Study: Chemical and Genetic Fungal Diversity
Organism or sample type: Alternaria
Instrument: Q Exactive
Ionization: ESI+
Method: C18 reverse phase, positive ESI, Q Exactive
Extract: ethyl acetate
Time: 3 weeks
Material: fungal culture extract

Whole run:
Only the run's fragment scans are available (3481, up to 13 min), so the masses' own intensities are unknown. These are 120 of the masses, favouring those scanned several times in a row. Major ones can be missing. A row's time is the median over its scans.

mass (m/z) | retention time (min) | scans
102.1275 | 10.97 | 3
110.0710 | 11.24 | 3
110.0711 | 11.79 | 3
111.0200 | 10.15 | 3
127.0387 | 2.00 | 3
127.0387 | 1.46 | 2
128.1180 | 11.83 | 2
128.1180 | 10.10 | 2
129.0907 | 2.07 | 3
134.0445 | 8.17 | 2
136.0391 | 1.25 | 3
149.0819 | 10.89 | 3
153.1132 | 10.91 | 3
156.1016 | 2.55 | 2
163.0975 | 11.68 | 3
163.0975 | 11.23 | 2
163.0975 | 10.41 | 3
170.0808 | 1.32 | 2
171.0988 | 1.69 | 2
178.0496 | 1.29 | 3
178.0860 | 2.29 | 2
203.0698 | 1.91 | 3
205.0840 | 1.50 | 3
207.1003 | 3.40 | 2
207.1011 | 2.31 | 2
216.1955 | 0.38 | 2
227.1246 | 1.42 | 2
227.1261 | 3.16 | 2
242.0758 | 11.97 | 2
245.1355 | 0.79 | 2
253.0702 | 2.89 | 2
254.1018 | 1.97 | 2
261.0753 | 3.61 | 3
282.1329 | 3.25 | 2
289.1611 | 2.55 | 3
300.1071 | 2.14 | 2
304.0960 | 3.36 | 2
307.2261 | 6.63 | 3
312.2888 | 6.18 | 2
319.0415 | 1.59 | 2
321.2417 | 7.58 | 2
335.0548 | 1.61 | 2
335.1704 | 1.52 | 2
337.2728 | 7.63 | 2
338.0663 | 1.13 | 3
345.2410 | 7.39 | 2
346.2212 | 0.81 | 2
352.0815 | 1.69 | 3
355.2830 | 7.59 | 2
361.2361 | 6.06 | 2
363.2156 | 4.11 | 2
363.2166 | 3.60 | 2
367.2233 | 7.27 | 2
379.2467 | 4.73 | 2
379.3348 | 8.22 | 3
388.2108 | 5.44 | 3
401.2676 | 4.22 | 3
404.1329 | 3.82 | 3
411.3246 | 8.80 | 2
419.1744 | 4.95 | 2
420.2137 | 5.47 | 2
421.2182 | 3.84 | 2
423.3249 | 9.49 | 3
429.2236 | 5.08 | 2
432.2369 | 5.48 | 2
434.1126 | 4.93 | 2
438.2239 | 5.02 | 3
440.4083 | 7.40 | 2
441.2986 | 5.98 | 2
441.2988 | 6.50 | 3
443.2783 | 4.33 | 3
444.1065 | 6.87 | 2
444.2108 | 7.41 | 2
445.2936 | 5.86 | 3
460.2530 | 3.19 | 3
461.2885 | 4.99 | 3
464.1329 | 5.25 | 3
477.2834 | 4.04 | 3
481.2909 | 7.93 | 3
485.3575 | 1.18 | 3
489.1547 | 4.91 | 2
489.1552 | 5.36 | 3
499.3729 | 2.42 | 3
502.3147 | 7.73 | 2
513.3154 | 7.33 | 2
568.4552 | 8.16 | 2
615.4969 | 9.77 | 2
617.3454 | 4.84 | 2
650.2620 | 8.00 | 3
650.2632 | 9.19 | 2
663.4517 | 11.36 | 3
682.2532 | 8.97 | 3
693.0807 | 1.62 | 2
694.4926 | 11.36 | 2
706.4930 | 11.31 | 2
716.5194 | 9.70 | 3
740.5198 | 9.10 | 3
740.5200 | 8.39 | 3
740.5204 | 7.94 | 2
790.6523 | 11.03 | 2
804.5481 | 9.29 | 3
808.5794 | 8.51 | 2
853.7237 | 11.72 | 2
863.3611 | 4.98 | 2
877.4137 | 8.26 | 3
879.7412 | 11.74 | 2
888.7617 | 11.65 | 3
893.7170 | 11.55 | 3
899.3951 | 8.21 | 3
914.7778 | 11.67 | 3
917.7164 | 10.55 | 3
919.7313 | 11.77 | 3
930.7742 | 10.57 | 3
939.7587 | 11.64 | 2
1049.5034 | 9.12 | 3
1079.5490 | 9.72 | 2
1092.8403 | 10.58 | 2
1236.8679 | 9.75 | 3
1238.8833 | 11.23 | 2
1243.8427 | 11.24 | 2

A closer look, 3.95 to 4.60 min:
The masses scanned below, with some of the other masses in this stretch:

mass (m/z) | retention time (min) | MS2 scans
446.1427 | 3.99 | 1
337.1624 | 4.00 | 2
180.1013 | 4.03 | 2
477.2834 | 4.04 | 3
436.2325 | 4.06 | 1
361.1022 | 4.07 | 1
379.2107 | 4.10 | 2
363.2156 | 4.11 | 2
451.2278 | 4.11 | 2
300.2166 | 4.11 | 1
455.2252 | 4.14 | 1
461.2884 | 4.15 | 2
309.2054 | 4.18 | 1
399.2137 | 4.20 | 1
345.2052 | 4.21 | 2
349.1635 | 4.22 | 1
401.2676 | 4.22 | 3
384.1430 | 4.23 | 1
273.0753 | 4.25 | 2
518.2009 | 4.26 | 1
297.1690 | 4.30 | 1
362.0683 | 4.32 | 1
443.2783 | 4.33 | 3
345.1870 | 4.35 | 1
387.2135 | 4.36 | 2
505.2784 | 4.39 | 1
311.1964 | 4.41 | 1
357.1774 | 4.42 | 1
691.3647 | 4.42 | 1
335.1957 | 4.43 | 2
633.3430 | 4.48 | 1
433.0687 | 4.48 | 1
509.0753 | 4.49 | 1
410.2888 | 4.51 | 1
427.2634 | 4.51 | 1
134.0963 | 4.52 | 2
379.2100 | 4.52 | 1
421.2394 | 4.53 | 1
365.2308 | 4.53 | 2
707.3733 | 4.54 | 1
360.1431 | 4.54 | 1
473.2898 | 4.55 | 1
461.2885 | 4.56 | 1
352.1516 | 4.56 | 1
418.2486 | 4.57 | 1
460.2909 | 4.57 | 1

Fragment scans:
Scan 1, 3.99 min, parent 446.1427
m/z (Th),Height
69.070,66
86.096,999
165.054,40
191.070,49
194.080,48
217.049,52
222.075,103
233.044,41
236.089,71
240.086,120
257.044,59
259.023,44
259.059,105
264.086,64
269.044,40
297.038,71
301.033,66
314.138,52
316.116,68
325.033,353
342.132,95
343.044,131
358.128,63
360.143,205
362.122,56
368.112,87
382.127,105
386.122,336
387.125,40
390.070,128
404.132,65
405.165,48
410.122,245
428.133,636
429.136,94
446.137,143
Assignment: Ion formula probably C22H24NO9+. This scan alone may not settle the call. Confidence 0.88.
Assigned peaks:
- 69.070 C5H9+
- 86.096 C5H12N+
- 191.070 C11H11O3+
- 194.080 C10H12NO3+
- 217.049 C12H9O4+
- 222.075 C11H12NO4+
- 233.044 C12H9O5+
- 240.086 C11H14NO5+
- 257.044 C14H9O5+
- 259.023 C13H7O6+
- 259.059 C14H11O5+
- 264.086 C13H14NO5+
- 297.038 C16H9O6+
- 301.033 C15H9O7+
- 314.138 C18H20NO4+
- 316.116 C17H18NO5+
- 342.132 C19H20NO5+
- 343.044 C17H11O8+
- 358.128 C19H20NO6+ (loss of C3H4O3)
- 360.143 C19H22NO6+ (loss of C3H2O3)
- 362.122 C18H20NO7+ (loss of C4H4O2)
- 368.112 C20H18NO6+ (loss of C2H6O3)
- 382.127 C21H20NO6+ (loss of CH2O2 + H2O)
- 386.122 C20H20NO7+ (loss of C2H4O2)
- 404.132 C20H22NO8+ (loss of C2H2O)
- 410.122 C22H20NO7+ (loss of 2 H2O)
- 428.133 C22H22NO8+ (loss of H2O)

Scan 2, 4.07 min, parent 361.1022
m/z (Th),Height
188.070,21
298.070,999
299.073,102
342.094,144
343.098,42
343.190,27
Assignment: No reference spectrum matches. Tentative formulas, best first: C17H17N2O7+, score 0.30.

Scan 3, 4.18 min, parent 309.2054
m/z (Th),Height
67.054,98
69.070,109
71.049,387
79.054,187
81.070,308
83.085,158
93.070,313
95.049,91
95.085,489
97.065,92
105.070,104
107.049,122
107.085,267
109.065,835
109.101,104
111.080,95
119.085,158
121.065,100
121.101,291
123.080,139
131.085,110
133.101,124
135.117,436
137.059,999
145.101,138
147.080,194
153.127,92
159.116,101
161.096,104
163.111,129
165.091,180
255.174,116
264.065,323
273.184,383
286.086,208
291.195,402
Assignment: Ion formula probably C18H29O4+. Confidence 0.81.
Assigned peaks:
- 67.054 C5H7+
- 69.070 C5H9+
- 71.049 C4H7O+
- 79.054 C6H7+
- 81.070 C6H9+
- 83.085 C6H11+
- 93.070 C7H9+
- 95.049 C6H7O+
- 95.085 C7H11+
- 97.065 C6H9O+
- 105.070 C8H9+
- 107.049 C7H7O+
- 107.085 C8H11+
- 109.065 C7H9O+
- 109.101 C8H13+
- 111.080 C7H11O+
- 119.085 C9H11+
- 121.065 C8H9O+
- 121.101 C9H13+
- 123.080 C8H11O+
- 131.085 C10H11+
- 133.101 C10H13+
- 135.117 C10H15+
- 137.059 C8H9O2+
- 145.101 C11H13+
- 147.080 C10H11O+
- 153.127 C10H17O+
- 159.116 C12H15+
- 161.096 C11H13O+
- 163.111 C11H15O+
- 165.091 C10H13O2+
- 255.174 C18H23O+ (loss of 3 H2O)
- 273.184 C18H25O2+ (loss of 2 H2O)
- 291.195 C18H27O3+ (loss of H2O)

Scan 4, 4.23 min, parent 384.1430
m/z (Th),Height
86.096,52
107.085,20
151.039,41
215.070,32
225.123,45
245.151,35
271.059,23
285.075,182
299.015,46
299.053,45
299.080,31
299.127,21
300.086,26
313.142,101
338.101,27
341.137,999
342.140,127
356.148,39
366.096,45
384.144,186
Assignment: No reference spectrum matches. Tentative formulas, best first: C21H22NO6+, score 0.79. The first would be C21H21NO6 as [M+H]+. Under C21H22NO6+: assigned product ions: 341.137 C20H21O5+, 313.142 C19H21O4+, 299.053 C16H11O6+, 285.075 C16H13O5+, 151.039 C8H7O3+, 86.096 C5H12N+. Neutral losses: HNCO to 341.137.

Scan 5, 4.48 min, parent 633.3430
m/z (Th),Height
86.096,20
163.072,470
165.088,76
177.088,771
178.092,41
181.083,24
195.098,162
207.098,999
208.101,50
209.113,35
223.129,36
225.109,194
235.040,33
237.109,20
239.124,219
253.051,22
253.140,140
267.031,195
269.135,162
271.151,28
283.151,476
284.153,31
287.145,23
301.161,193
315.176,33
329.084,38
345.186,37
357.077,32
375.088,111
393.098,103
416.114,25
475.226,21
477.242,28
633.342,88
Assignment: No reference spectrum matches. No formula scored well.

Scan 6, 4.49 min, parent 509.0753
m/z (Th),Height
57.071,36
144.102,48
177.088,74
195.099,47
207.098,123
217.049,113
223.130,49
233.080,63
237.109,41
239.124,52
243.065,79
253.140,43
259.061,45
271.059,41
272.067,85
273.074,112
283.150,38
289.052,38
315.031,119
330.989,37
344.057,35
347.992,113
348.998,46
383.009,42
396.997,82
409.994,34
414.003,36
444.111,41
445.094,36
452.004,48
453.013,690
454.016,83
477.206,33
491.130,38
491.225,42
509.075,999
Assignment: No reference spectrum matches. No formula scored well. Neutral losses: C4H8 to 453.013. By mass alone: 144.102 C7H14NO2+.

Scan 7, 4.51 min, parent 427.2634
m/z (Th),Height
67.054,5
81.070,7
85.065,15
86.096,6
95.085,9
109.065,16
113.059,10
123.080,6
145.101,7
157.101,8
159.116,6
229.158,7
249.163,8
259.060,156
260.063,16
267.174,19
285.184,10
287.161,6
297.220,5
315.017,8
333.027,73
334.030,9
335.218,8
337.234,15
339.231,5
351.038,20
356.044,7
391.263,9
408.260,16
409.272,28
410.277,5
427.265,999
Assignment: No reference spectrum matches. No formula scored well. By mass alone: 157.101 C12H13+, 113.059 C6H9O2+, 109.065 C7H9O+, 95.085 C7H11+, 85.065 C5H9O+.

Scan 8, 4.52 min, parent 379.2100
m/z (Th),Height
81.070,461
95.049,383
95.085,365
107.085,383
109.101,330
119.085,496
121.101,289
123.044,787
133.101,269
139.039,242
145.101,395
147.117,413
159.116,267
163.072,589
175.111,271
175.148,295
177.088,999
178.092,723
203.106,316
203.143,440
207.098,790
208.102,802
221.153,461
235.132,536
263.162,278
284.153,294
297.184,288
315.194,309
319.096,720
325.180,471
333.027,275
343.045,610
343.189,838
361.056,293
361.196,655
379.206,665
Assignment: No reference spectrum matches. No formula scored well. Neutral losses: 2 H2O to 343.189, 3 H2O to 325.180, CH2O2 + H2O to 315.194. By mass alone: 159.116 C12H15+, 147.117 C11H15+, 145.101 C11H13+, 139.039 C7H7O3+, 133.101 C10H13+, 123.044 C7H7O2+, 121.101 C9H13+, 119.085 C9H11+, 109.101 C8H13+, 107.085 C8H11+, 95.085 C7H11+, 95.049 C6H7O+, 81.070 C6H9+.

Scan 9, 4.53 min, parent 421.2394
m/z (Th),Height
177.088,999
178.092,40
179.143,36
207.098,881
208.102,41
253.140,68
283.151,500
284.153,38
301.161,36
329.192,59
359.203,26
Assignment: Likely COCOCN(COC)c1nc(N(COC)COC)nc(N(COC)COC)n1 (C16H32N6O7, [M+H]+). Confidence 0.76. Class: Organonitrogen compounds.
Assigned peaks:
- 177.088 C7H9N6+
- 207.098 C8H11N6O+
- 329.192 C13H25N6O4+ (loss of C3H8O3)
Chance of each structure for C16H32N6O7 [M+H]+:
- 76% COCOCN(COC)c1nc(N(COC)COC)nc(N(COC)COC)n1
- 24% something else

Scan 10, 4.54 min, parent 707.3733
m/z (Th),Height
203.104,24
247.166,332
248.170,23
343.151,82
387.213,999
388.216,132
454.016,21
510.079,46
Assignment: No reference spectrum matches. Tentative formulas, best first: C39H56NaO10+, score 0.29.

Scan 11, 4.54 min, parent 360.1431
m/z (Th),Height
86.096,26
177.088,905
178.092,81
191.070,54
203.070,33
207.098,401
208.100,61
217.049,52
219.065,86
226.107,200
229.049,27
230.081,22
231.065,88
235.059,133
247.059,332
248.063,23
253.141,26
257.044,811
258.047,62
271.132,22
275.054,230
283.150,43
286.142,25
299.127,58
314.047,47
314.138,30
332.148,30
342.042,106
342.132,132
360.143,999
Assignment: Ion formula probably C19H22NO6+. Confidence 0.63.
Assigned peaks:
- 191.070 C11H11O3+
- 217.049 C12H9O4+
- 219.065 C12H11O4+
- 226.107 C11H16NO4+
- 231.065 C13H11O4+
- 235.059 C12H11O5+
- 247.059 C13H11O5+
- 257.044 C14H9O5+
- 275.054 C14H11O6+ (loss of C5H11N)
- 299.127 C18H19O4+ (loss of CH3NO2)
- 342.132 C19H20NO5+ (loss of H2O)
- 360.143 C19H22NO6+ precursor

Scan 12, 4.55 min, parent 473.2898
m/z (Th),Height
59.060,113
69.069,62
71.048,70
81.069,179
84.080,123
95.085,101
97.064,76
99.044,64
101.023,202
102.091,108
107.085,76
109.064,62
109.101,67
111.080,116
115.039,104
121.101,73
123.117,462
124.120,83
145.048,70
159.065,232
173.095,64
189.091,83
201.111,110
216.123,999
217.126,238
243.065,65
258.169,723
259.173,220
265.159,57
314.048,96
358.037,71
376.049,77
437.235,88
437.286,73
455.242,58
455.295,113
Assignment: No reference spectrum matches. No formula scored well. By mass alone: 159.065 C7H11O4+, 123.117 C9H15+, 121.101 C9H13+, 115.039 C5H7O3+, 111.080 C7H11O+, 109.101 C8H13+, 109.064 C7H9O+, 107.085 C8H11+, 102.091 C5H12NO+, 101.023 C4H5O3+, 99.044 C5H7O2+, 95.085 C7H11+.

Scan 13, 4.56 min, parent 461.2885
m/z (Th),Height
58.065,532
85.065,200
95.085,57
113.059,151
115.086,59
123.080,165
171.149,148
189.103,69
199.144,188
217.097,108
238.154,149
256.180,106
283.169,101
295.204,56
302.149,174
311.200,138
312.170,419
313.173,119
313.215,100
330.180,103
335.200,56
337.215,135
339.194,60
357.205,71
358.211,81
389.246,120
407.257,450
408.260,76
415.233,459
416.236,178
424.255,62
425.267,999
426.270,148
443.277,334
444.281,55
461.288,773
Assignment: Likely formula C27H40O6 ([M+H]+, ion C27H41O6+).

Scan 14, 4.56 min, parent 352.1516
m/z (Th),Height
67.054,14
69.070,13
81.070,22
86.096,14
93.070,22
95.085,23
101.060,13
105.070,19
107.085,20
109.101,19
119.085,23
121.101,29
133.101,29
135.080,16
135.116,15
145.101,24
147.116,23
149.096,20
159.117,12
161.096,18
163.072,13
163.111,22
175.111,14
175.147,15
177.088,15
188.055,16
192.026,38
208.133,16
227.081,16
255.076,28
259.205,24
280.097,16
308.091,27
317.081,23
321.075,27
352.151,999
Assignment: Likely formula C19H23NO4 ([M+Na]+, ion C19H23NNaO4+). Another ion of the same compound would help confirm this. Confidence 0.85.
Assigned peaks:
- 67.054 C5H7+
- 69.070 C5H9+
- 81.070 C6H9+
- 86.096 C5H12N+
- 93.070 C7H9+
- 95.085 C7H11+
- 101.060 C5H9O2+
- 105.070 C8H9+
- 107.085 C8H11+
- 109.101 C8H13+
- 119.085 C9H11+
- 121.101 C9H13+
- 133.101 C10H13+
- 135.080 C9H11O+
- 135.116 C10H15+
- 145.101 C11H13+
- 147.116 C11H15+
- 149.096 C10H13O+
- 159.117 C12H15+
- 161.096 C11H13O+
- 163.072 C8H12NaO2+
- 163.111 C11H15O+
- 175.111 C12H15O+
- 175.147 C13H19+
- 177.088 C9H14NaO2+
- 192.026 C7H7NNaO4+
- 208.133 C12H18NO2+
- 352.151 C19H23NNaO4+ precursor

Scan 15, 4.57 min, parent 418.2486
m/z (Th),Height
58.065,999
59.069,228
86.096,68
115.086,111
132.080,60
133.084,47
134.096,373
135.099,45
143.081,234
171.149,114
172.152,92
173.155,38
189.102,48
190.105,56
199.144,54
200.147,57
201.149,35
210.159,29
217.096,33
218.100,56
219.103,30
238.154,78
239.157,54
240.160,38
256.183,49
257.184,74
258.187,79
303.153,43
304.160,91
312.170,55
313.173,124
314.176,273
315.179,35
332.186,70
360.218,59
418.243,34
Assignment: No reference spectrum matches. No formula scored well. By mass alone: 171.149 C9H19N2O+, 143.081 C6H11N2O2+, 134.096 C9H12N+, 132.080 C9H10N+, 115.086 C5H11N2O+, 86.096 C5H12N+, 58.065 C3H8N+.

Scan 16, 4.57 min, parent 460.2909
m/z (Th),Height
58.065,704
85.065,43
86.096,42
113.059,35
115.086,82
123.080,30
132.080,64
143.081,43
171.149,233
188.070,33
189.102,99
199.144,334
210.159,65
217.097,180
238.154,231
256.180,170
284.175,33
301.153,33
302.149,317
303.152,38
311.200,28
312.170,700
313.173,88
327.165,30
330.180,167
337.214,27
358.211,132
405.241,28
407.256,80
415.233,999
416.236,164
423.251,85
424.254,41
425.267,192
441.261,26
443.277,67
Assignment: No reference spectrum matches. Tentative formulas, best first: C24H38N5O4+, score 0.18. Neutral losses: C2H7N to 415.233. By mass alone: 171.149 C9H19N2O+, 132.080 C9H10N+, 115.086 C5H11N2O+, 58.065 C3H8N+.

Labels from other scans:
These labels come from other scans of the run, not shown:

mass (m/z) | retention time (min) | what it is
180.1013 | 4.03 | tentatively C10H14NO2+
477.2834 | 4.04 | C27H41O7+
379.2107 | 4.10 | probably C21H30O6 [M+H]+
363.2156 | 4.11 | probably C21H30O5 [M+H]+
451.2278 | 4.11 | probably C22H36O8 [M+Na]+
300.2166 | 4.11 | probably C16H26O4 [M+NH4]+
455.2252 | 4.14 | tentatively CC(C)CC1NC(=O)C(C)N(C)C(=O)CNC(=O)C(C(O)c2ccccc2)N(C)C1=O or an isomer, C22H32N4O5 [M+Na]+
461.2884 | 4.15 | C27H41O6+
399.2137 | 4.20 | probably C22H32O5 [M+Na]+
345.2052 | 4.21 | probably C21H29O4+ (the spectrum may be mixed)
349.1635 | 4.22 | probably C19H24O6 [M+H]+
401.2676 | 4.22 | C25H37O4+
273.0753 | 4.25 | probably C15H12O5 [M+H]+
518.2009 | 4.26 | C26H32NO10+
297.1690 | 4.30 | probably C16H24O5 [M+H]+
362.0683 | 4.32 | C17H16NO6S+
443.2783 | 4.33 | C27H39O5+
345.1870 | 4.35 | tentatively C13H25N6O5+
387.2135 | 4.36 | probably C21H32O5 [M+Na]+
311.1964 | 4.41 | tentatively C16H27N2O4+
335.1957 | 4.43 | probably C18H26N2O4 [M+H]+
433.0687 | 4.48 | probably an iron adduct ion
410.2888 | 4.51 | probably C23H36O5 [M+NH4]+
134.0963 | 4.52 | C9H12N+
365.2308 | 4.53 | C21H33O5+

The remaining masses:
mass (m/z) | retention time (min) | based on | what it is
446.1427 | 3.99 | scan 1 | tentatively C22H24NO9+
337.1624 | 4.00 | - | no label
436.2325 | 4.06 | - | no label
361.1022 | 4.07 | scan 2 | no label
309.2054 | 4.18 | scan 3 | tentatively C18H29O4+
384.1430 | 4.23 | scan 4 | no label
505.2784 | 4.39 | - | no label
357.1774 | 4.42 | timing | probably [M+Na]+ of the molecule that gives 335.1957 (C18H26N2O4)
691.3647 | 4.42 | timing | probably [2M+Na]+ of the molecule that gives 335.1957 (C18H26N2O4)
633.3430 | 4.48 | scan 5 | no label
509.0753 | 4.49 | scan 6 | no label
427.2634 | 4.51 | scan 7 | no label
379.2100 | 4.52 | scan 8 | no label
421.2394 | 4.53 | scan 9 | likely COCOCN(COC)c1nc(N(COC)COC)nc(N(COC)COC)n1, C16H32N6O7 [M+H]+, usually a lab contaminant
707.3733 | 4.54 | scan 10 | no label
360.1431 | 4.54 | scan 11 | tentatively C19H22NO6+
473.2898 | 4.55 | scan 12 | no label
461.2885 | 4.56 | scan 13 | probably C27H40O6 [M+H]+
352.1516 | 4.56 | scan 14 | probably C19H23NO4 [M+Na]+
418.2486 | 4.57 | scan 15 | no label
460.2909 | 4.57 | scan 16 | no label

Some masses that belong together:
- At 4.43 min, 3 masses probably come from one molecule, C18H26N2O4: 335.1957 [M+H]+, 357.1774 [M+Na]+ and 691.3647 [2M+Na]+.